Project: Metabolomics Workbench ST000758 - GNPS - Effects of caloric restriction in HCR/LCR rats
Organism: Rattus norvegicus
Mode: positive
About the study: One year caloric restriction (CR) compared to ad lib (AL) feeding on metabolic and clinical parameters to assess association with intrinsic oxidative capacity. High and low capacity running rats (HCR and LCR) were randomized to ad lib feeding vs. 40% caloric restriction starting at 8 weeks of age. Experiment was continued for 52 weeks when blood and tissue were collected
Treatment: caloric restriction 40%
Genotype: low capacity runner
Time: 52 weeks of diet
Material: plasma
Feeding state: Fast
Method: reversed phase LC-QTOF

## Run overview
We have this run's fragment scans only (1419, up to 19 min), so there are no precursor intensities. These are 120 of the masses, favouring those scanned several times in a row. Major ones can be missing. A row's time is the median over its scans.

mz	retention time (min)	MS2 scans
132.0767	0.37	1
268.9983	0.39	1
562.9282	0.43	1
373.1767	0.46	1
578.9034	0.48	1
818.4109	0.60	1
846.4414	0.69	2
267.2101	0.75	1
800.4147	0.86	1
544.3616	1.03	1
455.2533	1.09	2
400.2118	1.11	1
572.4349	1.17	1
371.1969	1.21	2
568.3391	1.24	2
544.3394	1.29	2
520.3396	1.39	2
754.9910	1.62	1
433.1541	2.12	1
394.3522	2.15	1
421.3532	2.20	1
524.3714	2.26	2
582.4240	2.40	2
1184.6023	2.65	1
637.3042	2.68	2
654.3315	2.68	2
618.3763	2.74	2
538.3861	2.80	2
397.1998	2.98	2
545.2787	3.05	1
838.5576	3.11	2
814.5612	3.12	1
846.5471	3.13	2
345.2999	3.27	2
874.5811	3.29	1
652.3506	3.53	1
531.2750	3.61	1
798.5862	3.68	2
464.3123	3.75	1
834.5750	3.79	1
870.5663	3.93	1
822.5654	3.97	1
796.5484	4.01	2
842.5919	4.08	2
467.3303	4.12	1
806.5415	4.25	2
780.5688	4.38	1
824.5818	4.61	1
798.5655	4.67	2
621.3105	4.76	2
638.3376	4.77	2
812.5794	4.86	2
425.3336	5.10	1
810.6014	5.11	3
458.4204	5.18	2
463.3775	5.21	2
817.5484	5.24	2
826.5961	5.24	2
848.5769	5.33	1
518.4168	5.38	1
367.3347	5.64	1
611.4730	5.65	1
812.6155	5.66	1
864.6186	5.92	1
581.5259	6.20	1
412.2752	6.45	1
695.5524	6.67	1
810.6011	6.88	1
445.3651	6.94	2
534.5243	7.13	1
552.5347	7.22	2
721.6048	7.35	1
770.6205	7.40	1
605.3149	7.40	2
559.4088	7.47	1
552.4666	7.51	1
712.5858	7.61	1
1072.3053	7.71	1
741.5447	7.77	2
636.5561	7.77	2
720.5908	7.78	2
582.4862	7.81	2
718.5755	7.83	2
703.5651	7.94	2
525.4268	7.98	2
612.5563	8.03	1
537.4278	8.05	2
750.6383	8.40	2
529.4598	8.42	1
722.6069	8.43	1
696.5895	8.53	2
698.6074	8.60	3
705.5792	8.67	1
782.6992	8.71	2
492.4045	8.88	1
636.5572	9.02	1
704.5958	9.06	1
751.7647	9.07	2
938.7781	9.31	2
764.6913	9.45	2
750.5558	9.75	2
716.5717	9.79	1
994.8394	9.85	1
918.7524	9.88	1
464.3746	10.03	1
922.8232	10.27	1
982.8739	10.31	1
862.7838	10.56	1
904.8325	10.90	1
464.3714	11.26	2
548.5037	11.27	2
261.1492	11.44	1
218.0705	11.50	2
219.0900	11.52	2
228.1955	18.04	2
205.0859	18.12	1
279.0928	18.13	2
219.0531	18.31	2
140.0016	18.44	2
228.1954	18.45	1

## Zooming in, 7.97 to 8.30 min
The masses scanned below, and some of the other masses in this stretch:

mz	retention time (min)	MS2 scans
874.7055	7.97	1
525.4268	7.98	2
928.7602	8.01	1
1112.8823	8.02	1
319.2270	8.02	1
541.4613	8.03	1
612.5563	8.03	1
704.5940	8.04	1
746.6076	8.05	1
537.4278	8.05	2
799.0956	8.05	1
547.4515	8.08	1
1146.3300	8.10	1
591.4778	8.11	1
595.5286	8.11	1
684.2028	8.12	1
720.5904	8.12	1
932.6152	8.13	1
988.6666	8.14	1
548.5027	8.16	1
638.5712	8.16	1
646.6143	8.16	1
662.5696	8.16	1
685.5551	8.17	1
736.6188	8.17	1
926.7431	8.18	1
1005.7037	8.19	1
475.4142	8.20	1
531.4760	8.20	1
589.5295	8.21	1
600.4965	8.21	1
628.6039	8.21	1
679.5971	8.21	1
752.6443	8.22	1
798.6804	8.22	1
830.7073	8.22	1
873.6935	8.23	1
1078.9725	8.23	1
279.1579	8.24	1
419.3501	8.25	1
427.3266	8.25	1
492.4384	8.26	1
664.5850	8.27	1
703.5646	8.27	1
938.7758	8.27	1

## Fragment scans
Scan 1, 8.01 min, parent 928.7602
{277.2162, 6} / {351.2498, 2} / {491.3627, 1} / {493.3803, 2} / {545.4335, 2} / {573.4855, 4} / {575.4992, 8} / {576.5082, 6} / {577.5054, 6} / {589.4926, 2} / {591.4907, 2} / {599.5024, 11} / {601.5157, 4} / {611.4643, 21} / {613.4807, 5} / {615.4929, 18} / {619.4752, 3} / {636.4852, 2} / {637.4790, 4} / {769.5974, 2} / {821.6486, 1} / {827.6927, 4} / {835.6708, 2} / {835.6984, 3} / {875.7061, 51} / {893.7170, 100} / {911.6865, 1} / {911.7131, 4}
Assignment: Tentative composition C57H102NO8+.

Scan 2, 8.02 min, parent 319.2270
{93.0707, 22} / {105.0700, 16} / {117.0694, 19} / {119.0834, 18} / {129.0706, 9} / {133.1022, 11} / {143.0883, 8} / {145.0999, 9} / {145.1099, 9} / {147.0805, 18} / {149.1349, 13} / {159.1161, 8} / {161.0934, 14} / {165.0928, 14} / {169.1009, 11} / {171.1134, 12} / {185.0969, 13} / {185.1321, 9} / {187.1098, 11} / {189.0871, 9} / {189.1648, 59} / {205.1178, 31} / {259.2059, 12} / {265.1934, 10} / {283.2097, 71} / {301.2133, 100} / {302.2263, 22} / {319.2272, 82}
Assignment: Ion formula C20H31O3+; adduct and structure open. This scan alone may not settle the call.

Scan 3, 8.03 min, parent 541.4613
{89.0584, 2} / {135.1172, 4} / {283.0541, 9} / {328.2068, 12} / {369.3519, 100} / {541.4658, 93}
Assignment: C36H61O3+; most likely C36H60O3 as [M+H]+. No structure assigned. Likely class: Steroids and steroid derivatives.
Peak assignments: 369.3519 C27H45+ (loss of C9H16O3) | 541.4658 C36H61O3+ (precursor)
Structure candidates for C36H60O3 [M+H]+, most likely first: CC(C)CCCC(C)C1CCC2C3CC=C4CC(OC(=O)CCCCCCCC=O)CCC4(C)C3CCC12C: 0.18 | CC(=O)CCCCCCC(=O)OC1CCC2(C)C(=CCC3C2CCC2(C)C(C(C)CCCC(C)C)CCC32)C1: 0.07 | not listed: 0.75

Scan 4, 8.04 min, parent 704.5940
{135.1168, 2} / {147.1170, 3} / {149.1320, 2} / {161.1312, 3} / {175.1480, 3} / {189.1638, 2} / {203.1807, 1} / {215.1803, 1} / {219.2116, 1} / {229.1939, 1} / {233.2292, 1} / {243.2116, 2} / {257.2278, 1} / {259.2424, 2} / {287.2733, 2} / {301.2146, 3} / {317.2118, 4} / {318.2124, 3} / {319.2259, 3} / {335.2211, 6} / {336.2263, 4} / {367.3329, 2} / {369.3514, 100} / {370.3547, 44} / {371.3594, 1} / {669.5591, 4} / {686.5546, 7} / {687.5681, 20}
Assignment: Tentative composition C47H78NO3+.
Peak assignments: 317.2118 C20H29O3+ | 369.3514 C27H45+ | 687.5681 C47H75O3+ (loss of NH3)

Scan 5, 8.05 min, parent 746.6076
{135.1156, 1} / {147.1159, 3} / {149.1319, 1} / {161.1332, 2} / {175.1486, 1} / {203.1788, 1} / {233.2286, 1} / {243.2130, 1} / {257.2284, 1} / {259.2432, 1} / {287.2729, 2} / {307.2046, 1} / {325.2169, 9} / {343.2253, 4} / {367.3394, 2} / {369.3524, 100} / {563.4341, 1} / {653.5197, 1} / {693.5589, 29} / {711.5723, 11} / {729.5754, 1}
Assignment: Probably CE 22:6;O2, C49H76O4, as [M+NH4]+.
Peak assignments: 325.2169 C22H29O2+ | 369.3524 C27H45+ | 693.5589 C49H73O2+ (loss of 2 H2O + NH3) | 711.5723 C49H75O3+ (loss of H2O + NH3)

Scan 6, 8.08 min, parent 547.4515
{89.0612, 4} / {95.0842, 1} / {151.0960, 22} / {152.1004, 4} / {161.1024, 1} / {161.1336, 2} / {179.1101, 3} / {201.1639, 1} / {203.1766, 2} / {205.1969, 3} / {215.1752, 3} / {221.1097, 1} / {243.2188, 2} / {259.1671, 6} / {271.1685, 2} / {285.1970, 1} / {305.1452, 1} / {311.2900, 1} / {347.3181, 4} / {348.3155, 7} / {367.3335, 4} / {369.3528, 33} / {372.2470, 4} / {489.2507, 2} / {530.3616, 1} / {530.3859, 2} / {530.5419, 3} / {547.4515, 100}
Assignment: Tentative composition C38H59O2+.

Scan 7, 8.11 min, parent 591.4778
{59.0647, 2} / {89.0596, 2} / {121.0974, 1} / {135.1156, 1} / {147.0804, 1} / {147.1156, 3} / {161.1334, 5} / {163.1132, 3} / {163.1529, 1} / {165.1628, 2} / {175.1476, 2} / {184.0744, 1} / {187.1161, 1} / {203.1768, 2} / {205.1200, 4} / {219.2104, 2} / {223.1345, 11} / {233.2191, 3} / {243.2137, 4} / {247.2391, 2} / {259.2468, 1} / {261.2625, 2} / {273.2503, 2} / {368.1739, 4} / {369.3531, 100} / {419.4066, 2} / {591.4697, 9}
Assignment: Tentative composition C40H63O3+. This ion alone may not settle the call.
Peak assignments: 161.1334 C12H17+ | 223.1345 C13H19O3+ | 369.3531 C27H45+

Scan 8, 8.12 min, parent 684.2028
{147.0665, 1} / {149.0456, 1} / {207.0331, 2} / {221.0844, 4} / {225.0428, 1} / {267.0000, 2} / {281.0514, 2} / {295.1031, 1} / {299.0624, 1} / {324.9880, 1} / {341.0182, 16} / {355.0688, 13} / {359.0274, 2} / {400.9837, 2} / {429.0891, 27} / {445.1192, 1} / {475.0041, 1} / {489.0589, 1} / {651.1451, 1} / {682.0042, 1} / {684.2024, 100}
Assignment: Reads as siloxane background ion.

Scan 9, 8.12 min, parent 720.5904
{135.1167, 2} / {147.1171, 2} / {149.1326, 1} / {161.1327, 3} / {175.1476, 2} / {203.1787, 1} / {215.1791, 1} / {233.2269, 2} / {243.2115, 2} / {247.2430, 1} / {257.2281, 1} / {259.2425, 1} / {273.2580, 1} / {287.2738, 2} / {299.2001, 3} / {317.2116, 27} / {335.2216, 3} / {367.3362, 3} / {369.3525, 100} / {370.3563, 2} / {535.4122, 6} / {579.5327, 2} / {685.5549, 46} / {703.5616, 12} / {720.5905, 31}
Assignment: [M+NH4]+ of C47H74O4; best candidate, uncertain: CCCCCC(O)C=CC1C(=O)C=CC1CC=CCCCC(=O)OC1CCC2(C)C(=CCC3C2CCC2(C)C(C(C)CCCC(C)C)CCC32)C1. Likely class: Steroids and steroid derivatives.
Peak assignments: 317.2116 C20H29O3+ | 369.3525 C27H45+ | 535.4122 C36H55O3+ (loss of C11H23NO) | 685.5549 C47H73O3+ (loss of H2O + NH3) | 720.5905 C47H78NO4+ (precursor)
Structure candidates for C47H74O4 [M+NH4]+, most likely first: CCCCCC(O)C=CC1C(=O)C=CC1CC=CCCCC(=O)OC1CCC2(C)C(=CCC3C2CCC2(C)C(C(C)CCCC(C)C)CCC32)C1: 0.60 | not listed: 0.40

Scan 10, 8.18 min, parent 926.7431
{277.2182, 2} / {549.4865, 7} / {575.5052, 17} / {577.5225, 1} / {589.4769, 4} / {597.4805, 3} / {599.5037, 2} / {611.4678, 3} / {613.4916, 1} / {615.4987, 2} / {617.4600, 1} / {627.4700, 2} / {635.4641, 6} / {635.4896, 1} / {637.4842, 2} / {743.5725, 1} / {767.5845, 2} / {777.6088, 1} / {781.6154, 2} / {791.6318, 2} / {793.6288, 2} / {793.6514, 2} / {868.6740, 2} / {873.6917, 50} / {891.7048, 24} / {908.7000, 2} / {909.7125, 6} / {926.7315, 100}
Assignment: Tentative composition C57H100NO8+.

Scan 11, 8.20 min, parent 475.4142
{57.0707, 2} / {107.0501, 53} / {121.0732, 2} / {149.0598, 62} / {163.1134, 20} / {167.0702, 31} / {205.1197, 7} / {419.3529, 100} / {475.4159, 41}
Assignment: [M+H]+ of C31H54O3; a weak lead is octadecyl 3-(3-tert-butyl-4-hydroxyphenyl)propanoate, CCCCCCCCCCCCCCCCCCOC(=O)CCc1ccc(O)c(C(C)(C)C)c1 or something close to it.
Peak assignments: 107.0501 C7H7O+ | 149.0598 C9H9O2+ | 167.0702 C9H11O3+ | 419.3529 C27H47O3+ (loss of C4H8) | 475.4159 C31H55O3+ (precursor)

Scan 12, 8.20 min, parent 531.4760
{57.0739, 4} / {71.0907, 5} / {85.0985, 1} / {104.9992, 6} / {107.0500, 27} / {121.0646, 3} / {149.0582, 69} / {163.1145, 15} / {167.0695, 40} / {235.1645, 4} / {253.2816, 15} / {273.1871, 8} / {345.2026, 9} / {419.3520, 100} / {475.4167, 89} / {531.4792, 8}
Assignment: [M+H]+ of C35H62O3; probably Irganox 1076, CCCCCCCCCCCCCCCCCCOC(=O)CCc1cc(C(C)(C)C)c(O)c(C(C)(C)C)c1 or a near isomer.
Peak assignments: 107.0500 C7H7O+ | 167.0695 C9H11O3+ | 273.1871 C18H25O2+ | 419.3520 C27H47O3+ (loss of C8H16) | 475.4167 C31H55O3+ (loss of C4H8) | 531.4792 C35H63O3+ (precursor)

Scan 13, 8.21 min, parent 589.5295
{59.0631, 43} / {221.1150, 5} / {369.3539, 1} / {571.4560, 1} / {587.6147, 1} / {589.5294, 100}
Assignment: Ion formula C37H69N2O3+; adduct and structure open. This ion alone may not settle the call.

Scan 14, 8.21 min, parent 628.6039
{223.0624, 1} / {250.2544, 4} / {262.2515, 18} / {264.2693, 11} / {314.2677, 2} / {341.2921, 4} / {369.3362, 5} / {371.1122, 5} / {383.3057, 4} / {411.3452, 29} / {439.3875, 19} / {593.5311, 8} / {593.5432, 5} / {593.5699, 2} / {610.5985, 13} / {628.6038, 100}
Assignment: Ion formula C42H78NO2+; adduct and structure open. This scan alone may not settle the call.

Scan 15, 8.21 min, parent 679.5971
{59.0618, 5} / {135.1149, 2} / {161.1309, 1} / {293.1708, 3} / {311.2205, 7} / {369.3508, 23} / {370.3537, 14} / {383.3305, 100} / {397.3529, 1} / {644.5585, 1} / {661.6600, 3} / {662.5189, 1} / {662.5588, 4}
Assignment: Ion formula C41H79N2O5+; adduct and structure open. This ion alone may not settle the call.

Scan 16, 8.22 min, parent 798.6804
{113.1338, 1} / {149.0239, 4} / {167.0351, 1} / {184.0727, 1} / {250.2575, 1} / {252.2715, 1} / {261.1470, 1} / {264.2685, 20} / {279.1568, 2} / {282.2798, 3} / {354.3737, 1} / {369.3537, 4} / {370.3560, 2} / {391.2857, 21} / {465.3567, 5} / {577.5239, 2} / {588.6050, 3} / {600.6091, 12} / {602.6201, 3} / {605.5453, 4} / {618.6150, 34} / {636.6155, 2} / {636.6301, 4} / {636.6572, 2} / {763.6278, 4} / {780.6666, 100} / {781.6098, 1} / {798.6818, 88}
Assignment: Ion formula C47H92NO8+; adduct and structure open. This scan alone may not settle the call.

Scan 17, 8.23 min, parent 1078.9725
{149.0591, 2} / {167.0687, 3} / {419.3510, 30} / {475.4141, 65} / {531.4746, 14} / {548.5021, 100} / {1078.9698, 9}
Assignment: Elutes with scan 12, and the two masses fit one molecule, C35H62O3, as [M+H]+ there and [2M+NH4]+ here. That would make the ion C70H128NO6+.

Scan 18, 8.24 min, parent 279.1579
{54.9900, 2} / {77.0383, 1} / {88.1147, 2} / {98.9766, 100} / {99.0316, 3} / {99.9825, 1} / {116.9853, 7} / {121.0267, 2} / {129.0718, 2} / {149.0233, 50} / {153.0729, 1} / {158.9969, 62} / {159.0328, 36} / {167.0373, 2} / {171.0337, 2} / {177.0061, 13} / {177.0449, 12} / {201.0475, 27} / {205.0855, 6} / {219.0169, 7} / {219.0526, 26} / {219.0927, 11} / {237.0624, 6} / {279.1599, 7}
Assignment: Probably not a sample metabolite as such: calcium adduct ion, CaC10H27N2O4+.

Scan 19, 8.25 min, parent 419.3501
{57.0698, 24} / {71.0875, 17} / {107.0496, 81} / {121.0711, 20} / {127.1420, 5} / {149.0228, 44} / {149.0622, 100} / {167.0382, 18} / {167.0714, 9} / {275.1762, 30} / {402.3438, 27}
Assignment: Ion formula C27H47O3+; adduct and structure open. This scan alone may not settle the call.

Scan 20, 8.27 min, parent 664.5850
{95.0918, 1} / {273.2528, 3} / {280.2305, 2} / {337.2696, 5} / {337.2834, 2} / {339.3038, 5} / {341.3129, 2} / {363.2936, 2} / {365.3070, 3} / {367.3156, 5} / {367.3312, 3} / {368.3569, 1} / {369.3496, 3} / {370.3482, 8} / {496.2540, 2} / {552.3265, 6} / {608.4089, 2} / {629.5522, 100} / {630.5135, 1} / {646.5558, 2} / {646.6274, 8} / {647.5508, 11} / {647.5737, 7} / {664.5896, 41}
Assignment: Tentative composition C41H78NO5+.
Peak assignments: 339.3038 C25H39+ | 629.5522 C41H73O4+ (loss of H2O + NH3) | 664.5896 C41H78NO5+ (precursor)

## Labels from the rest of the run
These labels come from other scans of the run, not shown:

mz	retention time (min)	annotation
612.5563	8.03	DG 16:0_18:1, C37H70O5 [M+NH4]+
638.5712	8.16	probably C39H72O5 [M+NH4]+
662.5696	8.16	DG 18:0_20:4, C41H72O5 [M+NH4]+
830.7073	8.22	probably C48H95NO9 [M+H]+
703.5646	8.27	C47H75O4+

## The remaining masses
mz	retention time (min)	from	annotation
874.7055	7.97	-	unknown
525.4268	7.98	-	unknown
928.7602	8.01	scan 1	tentatively C57H102NO8+
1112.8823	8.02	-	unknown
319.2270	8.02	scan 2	probably C20H31O3+
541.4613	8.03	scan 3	probably C36H60O3 [M+H]+
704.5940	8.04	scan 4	tentatively C47H78NO3+
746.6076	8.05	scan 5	likely CE 22:6;O2, C49H76O4 [M+NH4]+
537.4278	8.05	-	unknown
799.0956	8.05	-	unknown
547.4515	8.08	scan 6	tentatively C38H59O2+
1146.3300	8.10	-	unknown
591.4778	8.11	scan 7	tentatively C40H63O3+
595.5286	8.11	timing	probably [M+H]+ of the molecule that gives 612.5563 (DG 16:0_18:1)
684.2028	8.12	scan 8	probably a siloxane background ion
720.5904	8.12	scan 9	tentatively CCCCCC(O)C=CC1C(=O)C=CC1CC=CCCCC(=O)OC1CCC2(C)C(=CCC3C2CCC2(C)C(C(C)CCCC(C)C)CCC32)C1, C47H74O4 [M+NH4]+
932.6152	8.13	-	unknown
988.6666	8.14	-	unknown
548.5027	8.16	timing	probably [M+NH4]+ of the molecule that gives 531.4760 (likely Irganox 1076 or an isomer), usually a lab contaminant
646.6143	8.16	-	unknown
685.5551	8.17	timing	probably [M+H-H2O]+ of the molecule that gives 720.5904 (C47H74O4)
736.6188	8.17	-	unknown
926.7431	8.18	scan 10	tentatively C57H100NO8+
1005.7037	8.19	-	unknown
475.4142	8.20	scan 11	tentatively octadecyl 3-(3-tert-butyl-4-hydroxyphenyl)propanoate or an isomer, C31H54O3 [M+H]+, usually a lab contaminant
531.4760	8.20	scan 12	likely Irganox 1076 or an isomer, C35H62O3 [M+H]+, usually a lab contaminant
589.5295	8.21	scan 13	probably C37H69N2O3+
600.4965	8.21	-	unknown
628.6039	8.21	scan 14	probably C42H78NO2+
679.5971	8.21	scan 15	probably C41H79N2O5+
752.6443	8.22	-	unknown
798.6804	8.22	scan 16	probably C47H92NO8+
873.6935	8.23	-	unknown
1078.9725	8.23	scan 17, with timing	probably [2M+NH4]+ of the molecule that gives 531.4760 (likely Irganox 1076 or an isomer), usually a lab contaminant
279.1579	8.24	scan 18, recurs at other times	probably a calcium adduct ion (perhaps background, or a peak's tail)
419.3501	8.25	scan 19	probably C27H47O3+
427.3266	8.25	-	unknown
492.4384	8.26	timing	probably [M+NH4]+ of the molecule that gives 475.4142 (C31H54O3), usually a lab contaminant
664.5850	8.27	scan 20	tentatively C41H78NO5+
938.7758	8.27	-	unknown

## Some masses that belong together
- At 8.03 min, 2 masses probably come from one molecule, DG 16:0_18:1 (C37H70O5): 612.5563 [M+NH4]+ and 595.5286 [M+H]+.
- At 8.12 min, 2 masses probably come from one molecule, tentatively CCCCCC(O)C=CC1C(=O)C=CC1CC=CCCCC(=O)OC1CCC2(C)C(=CCC3C2CCC2(C)C(C(C)CCCC(C)C)CCC32)C1 (C47H74O4): 720.5904 [M+NH4]+ and 685.5551 [M+H-H2O]+.
- At 8.20 min, 2 masses probably come from one molecule, tentatively octadecyl 3-(3-tert-butyl-4-hydroxyphenyl)propanoate or an isomer (C31H54O3), usually a lab contaminant: 475.4142 [M+H]+ and 492.4384 [M+NH4]+.
- At 8.20 min, 3 masses probably come from one molecule, likely Irganox 1076 or an isomer (C35H62O3), usually a lab contaminant: 531.4760 [M+H]+, 548.5027 [M+NH4]+ and 1078.9725 [2M+NH4]+.